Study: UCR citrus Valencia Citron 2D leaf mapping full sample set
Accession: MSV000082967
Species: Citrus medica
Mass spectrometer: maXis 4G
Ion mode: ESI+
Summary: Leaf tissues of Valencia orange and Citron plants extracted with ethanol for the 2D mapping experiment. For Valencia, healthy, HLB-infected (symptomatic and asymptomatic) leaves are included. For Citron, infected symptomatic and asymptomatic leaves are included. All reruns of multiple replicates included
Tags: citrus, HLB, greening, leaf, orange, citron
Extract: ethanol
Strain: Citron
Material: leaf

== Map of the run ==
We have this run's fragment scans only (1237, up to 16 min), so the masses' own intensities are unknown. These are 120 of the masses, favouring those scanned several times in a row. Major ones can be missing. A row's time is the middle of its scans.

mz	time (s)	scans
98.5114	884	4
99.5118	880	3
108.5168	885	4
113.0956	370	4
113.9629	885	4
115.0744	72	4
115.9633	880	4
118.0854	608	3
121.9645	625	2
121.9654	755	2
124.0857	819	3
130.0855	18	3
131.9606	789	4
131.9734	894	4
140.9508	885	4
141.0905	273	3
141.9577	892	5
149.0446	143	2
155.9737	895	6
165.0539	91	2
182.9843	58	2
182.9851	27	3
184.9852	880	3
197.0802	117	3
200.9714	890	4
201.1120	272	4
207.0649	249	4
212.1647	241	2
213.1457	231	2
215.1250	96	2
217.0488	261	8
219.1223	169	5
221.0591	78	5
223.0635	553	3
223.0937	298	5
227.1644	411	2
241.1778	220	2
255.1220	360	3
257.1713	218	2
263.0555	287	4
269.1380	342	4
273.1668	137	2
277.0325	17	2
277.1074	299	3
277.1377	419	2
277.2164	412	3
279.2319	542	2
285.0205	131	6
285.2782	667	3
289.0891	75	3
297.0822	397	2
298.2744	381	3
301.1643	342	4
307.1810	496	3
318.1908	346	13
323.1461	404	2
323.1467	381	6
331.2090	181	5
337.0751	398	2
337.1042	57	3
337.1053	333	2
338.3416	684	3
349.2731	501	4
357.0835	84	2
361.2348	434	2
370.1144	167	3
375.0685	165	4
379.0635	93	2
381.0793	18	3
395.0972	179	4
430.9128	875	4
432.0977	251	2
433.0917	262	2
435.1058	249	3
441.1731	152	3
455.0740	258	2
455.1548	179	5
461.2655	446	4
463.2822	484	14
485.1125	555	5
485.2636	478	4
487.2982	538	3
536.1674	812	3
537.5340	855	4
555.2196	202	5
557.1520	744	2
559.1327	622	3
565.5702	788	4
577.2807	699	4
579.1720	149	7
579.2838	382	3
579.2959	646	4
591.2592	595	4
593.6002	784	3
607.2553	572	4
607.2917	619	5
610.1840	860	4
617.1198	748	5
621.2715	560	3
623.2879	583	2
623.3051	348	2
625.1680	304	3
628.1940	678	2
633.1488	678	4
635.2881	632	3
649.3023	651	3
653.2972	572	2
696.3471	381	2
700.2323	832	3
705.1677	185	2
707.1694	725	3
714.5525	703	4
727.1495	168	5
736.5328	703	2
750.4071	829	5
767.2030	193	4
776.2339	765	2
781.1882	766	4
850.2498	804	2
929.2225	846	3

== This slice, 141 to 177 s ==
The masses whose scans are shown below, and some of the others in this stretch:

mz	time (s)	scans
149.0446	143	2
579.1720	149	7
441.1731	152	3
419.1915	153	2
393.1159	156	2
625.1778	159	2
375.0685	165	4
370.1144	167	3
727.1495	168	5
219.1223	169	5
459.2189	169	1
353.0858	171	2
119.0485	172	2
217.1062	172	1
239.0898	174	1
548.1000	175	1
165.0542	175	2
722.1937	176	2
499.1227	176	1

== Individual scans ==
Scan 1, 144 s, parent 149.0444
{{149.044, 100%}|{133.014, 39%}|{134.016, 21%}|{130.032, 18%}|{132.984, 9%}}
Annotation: Tentative composition C5H9O5+. A better scan would help confirm this.

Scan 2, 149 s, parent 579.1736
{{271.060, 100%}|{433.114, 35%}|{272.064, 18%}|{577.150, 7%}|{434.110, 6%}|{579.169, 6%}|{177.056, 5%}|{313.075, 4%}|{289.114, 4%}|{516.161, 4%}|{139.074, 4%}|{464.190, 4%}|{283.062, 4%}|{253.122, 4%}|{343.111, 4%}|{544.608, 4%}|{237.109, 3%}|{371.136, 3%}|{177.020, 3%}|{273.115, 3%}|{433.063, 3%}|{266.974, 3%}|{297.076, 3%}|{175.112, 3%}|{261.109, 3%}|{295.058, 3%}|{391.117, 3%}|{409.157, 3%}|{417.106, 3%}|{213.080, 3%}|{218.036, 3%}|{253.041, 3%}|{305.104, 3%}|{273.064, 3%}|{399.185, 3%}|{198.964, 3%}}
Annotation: Tentatively Isorhoifolin, CC1OC(OCC2OC(Oc3cc(O)c4c(=O)cc(-c5ccc(O)cc5)oc4c3)C(O)C(O)C2O)C(O)C(O)C1O or a related isomer (C27H30O14, [M+H]+). Estimated probability 0.63.
Annotated peaks:
- 579.169 = precursor
- 433.114 = C21H21O10+ loss of C6H10O4
- 313.075 = C10H17O11+
- 289.114 = C9H21O10+
- 271.060 = C15H11O5+
- 139.074 = C8H11O2+

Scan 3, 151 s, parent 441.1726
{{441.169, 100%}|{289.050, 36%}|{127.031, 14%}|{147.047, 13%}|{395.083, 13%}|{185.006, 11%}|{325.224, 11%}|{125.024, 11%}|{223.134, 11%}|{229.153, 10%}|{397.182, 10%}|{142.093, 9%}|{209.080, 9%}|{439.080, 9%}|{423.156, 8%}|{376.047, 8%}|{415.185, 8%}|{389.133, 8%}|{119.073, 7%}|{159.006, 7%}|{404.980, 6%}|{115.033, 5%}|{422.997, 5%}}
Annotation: Tentative composition C19H30NaO10+.

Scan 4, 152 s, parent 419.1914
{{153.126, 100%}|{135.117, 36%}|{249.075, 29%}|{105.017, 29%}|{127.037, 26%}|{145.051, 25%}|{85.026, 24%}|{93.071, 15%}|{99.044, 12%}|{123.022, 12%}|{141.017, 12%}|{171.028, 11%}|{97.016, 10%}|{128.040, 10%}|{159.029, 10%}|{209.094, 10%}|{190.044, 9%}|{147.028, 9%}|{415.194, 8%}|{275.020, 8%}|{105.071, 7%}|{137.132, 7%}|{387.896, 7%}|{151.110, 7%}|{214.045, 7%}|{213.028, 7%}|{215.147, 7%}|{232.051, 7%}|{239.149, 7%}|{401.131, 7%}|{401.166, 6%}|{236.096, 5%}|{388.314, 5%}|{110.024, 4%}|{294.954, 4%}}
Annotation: Tentative composition C19H31O10+. Estimated probability 0.59.
Annotated peaks:
- 239.149 = C10H23O6+ loss of C9H8O4
- 209.094 = C15H13O+
- 171.028 = C7H7O5+
- 159.029 = C6H7O5+
- 153.126 = C10H17O+
- 147.028 = C5H7O5+
- 141.017 = C6H5O4+
- 137.132 = C10H17+
- 135.117 = C10H15+
- 127.037 = C6H7O3+
- 105.017 = C3H5O4+
- 99.044 = C5H7O2+
- 93.071 = C7H9+

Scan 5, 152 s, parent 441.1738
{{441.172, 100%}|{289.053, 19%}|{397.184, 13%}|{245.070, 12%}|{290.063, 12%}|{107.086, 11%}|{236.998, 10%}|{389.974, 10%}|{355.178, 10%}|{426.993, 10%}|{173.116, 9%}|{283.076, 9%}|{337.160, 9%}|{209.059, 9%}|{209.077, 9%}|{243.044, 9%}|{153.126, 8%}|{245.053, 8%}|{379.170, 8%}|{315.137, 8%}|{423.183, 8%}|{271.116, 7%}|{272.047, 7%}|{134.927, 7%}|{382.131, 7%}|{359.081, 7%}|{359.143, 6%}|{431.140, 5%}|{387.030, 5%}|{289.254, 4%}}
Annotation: Tentative composition C19H30NaO10+. A better scan would help confirm this. Estimated probability 0.81.
Annotated peaks:
- 441.172 = precursor
- 397.184 = C18H30NaO8+ loss of CO2
- 379.170 = C18H28NaO7+ loss of CH2O3
- 337.160 = C16H26NaO6+ loss of C3H4O4
- 283.076 = C11H16NaO7+ loss of C8H14O3
- 236.998 = C8H6NaO7+
- 209.077 = C9H14NaO4+
- 209.059 = C14H9O2+
- 173.116 = C9H17O3+
- 153.126 = C10H17O+
- 107.086 = C8H11+

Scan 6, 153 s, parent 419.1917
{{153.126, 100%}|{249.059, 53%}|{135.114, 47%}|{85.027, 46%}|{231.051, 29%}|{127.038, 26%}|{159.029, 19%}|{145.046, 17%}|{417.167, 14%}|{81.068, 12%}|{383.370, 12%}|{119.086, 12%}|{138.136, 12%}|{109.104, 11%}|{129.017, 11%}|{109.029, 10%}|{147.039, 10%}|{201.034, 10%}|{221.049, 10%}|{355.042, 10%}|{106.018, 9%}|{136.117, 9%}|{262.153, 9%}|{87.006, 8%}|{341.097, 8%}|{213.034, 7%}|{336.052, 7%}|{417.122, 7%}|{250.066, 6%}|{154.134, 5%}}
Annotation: Ion C19H31O10+, likely [M+H]+ of C19H30O10; structure open. Estimated probability 0.81.
Annotated peaks:
- 249.059 = C9H13O8+ loss of C10H18O2
- 231.051 = C9H11O7+ loss of C10H20O3
- 159.029 = C6H7O5+
- 153.126 = C10H17O+
- 129.017 = C5H5O4+
- 127.038 = C6H7O3+
- 119.086 = C9H11+
- 109.029 = C6H5O2+
- 85.027 = C4H5O2+
Possible structures for C19H30O10 [M+H]+ (probability):
- CC(C)C1=CC(OC2OC(COC(=O)CC(=O)O)C(O)C(O)C2O)C(C)(O)CC1 27%
- CC(C)C1=C(OC2OC(COC(=O)CC(=O)O)C(O)C(O)C2O)CC(C)(O)CC1 5%
- none of these 68%

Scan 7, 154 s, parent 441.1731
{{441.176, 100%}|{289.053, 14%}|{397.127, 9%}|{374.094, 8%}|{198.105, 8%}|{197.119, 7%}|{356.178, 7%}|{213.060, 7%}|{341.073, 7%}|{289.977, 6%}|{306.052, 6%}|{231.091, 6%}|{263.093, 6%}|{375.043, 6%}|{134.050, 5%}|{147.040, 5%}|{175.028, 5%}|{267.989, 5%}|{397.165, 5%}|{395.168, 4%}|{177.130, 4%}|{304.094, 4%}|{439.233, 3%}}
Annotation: Comes out with scan 6, and together they fit one molecule, C19H30O10, as [M+H]+ there and [M+Na]+ here. The ion is then C19H30NaO10+.

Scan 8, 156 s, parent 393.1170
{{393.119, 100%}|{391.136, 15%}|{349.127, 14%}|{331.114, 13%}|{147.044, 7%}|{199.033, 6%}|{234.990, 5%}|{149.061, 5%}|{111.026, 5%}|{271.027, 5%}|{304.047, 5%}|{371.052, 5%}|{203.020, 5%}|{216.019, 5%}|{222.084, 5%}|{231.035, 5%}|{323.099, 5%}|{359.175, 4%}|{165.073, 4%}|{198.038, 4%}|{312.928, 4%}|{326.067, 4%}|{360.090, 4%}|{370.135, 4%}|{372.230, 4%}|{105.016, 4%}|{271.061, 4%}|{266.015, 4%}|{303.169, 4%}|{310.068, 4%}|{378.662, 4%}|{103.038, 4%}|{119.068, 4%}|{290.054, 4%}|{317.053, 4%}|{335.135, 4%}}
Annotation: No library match. No confident formula. Mass differences fit CO2 to 349.127.

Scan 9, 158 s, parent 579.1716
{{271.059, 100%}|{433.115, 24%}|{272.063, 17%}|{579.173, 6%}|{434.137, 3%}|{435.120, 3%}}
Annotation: Tentatively Isorhoifolin, CC1OC(OCC2OC(Oc3cc(O)c4c(=O)cc(-c5ccc(O)cc5)oc4c3)C(O)C(O)C2O)C(O)C(O)C1O or a related isomer (C27H30O14, [M+H]+). Estimated probability 0.67.
Annotated peaks:
- 579.173 = precursor
- 433.115 = C21H21O10+ loss of C6H10O4
- 271.059 = C15H11O5+

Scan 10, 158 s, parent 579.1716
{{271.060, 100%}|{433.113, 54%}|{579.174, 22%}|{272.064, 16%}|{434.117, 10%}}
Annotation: Tentatively Isorhoifolin, CC1OC(OCC2OC(Oc3cc(O)c4c(=O)cc(-c5ccc(O)cc5)oc4c3)C(O)C(O)C2O)C(O)C(O)C1O or a related isomer (C27H30O14, [M+H]+). Estimated probability 0.68.
Annotated peaks:
- 579.174 = precursor
- 433.113 = C21H21O10+ loss of C6H10O4
- 271.060 = C15H11O5+

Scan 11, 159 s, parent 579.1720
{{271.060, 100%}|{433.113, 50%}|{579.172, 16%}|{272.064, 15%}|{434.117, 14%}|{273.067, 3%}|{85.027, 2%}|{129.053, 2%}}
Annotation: Tentatively Isorhoifolin, CC1OC(OCC2OC(Oc3cc(O)c4c(=O)cc(-c5ccc(O)cc5)oc4c3)C(O)C(O)C2O)C(O)C(O)C1O or a related isomer (C27H30O14, [M+H]+). Estimated probability 0.68.
Annotated peaks:
- 579.172 = precursor
- 433.113 = C21H21O10+ loss of C6H10O4
- 271.060 = C15H11O5+

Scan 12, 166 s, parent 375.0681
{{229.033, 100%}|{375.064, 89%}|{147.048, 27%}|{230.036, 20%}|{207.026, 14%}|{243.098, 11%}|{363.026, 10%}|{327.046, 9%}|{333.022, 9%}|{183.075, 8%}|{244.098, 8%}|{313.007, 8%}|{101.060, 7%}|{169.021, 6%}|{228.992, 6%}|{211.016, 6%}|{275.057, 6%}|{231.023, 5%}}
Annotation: Tentative composition C16H16NaO9+. A better scan would help confirm this. Estimated probability 0.69.
Annotated peaks:
- 375.064 = precursor
- 333.022 = C13H10NaO9+ loss of C3H6
- 327.046 = C15H12NaO7+ loss of CH4O2
- 243.098 = C13H16NaO3+ loss of C3O6
- 207.026 = C8H8NaO5+ loss of C8H8O4
- 101.060 = C5H9O2+
Possible structures for C16H16O9 [M+Na]+ (probability):
- COC(=O)CC(C(=O)O)C(OC(=O)C=Cc1ccc(O)cc1)C(=O)O 21%
- none of these 79%

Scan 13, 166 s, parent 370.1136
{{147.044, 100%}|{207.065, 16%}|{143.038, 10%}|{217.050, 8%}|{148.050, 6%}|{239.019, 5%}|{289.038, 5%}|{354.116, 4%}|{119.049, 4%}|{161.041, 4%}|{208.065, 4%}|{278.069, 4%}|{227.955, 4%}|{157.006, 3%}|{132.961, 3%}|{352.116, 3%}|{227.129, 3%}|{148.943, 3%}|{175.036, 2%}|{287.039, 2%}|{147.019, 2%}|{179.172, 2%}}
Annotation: Ion C16H20NO9+, likely [M+NH4]+ of C16H16O9; structure open. Estimated probability 0.73.
Annotated peaks:
- 239.019 = C10H7O7+ loss of C6H13NO2
- 217.050 = C12H9O4+ loss of C4H11NO5
- 207.065 = C11H11O4+ loss of C5H9NO5
- 147.044 = C9H7O2+
- 119.049 = C8H7O+
Possible structures for C16H16O9 [M+NH4]+ (probability):
- COC(=O)CC(C(=O)O)C(OC(=O)C=Cc1ccc(O)cc1)C(=O)O 13%
- COC(=O)C(CC(=O)O)C(OC(=O)C=Cc1ccc(O)cc1)C(=O)O (in silico) 5%
- none of these 82%

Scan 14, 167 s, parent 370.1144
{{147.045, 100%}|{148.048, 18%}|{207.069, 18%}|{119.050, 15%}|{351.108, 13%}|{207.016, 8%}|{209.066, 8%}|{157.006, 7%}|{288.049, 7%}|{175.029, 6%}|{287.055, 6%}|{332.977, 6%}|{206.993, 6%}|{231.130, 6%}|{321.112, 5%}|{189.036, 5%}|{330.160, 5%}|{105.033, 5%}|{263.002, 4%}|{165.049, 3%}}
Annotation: Tentative composition C16H20NO9+. Estimated probability 0.61.
Annotated peaks:
- 288.049 = C14H10NO6+
- 287.055 = C15H11O6+
- 209.066 = C7H13O7+ loss of C9H7NO2
- 147.045 = C9H7O2+
- 119.050 = C8H7O+
- 105.033 = C7H5O+

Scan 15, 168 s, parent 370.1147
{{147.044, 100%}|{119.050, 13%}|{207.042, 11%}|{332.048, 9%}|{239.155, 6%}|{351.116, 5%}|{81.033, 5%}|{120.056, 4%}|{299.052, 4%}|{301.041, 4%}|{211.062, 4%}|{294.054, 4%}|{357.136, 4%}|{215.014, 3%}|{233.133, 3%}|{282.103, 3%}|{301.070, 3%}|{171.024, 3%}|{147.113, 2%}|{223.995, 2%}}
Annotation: Ion C16H20NO9+, likely [M+NH4]+ of C16H16O9; structure open. A better scan would help confirm this. Estimated probability 0.73.
Annotated peaks:
- 299.052 = C16H11O6+
- 147.044 = C9H7O2+
- 119.050 = C8H7O+
- 81.033 = C5H5O+
Possible structures for C16H16O9 [M+NH4]+ (probability):
- COC(=O)CC(C(=O)O)C(OC(=O)C=Cc1ccc(O)cc1)C(=O)O 10%
- COC(=O)C(CC(=O)O)C(OC(=O)C=Cc1ccc(O)cc1)C(=O)O (in silico) 3%
- none of these 87%

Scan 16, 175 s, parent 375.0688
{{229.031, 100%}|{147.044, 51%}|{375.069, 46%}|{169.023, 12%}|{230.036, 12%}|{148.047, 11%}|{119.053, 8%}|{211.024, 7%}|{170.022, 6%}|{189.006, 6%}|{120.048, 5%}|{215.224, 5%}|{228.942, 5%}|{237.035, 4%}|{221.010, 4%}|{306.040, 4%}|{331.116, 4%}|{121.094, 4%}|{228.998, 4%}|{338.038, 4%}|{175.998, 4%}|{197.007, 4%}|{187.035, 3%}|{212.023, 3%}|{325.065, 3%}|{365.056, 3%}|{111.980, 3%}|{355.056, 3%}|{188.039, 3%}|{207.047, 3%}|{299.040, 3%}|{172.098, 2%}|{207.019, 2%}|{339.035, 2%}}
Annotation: Appears at about the same time as scan 13, and the two masses fit one molecule, C16H16O9, as [M+NH4]+ there and [M+Na]+ here. So this ion is probably C16H16NaO9+.
Annotated peaks:
- 375.069 = precursor
- 237.035 = C9H10NaO6+ loss of C7H6O3
- 229.031 = C7H10NaO7+ loss of C9H6O2
- 211.024 = C9H7O6+ loss of C7H9NaO3
- 147.044 = C9H7O2+
Possible structures for C16H16O9 [M+Na]+ (probability):
- COC(=O)CC(C(=O)O)C(OC(=O)C=Cc1ccc(O)cc1)C(=O)O 21%
- none of these 79%

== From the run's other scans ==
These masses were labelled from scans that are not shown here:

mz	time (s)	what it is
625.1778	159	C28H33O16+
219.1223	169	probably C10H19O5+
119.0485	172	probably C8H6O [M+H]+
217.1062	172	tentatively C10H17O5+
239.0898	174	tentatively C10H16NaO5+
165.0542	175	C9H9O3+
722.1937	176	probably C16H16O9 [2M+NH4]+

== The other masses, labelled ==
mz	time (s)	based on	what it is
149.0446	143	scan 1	tentatively C5H9O5+
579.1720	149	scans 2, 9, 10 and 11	tentatively Isorhoifolin or an isomer, C27H30O14 [M+H]+
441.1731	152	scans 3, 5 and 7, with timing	probably [M+Na]+ of the molecule that gives 419.1915 (C19H30O10)
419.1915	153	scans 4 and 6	probably C19H30O10 [M+H]+
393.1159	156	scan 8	unassigned
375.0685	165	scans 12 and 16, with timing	probably [M+Na]+ of the molecule that gives 370.1144 (C16H16O9)
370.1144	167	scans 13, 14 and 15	probably C16H16O9 [M+NH4]+
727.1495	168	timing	probably [2M+Na]+ of the molecule that gives 370.1144 (C16H16O9)
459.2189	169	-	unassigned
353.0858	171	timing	probably [M+H]+ of the molecule that gives 370.1144 (C16H16O9)
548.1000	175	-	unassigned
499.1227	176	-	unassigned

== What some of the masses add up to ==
- At 153 s, 2 masses probably come from one molecule, C19H30O10: 419.1915 [M+H]+ and 441.1731 [M+Na]+.
- At 167 s, 4 masses probably come from one molecule, C16H16O9: 370.1144 [M+NH4]+, 353.0858 [M+H]+, 375.0685 [M+Na]+ and 727.1495 [2M+Na]+.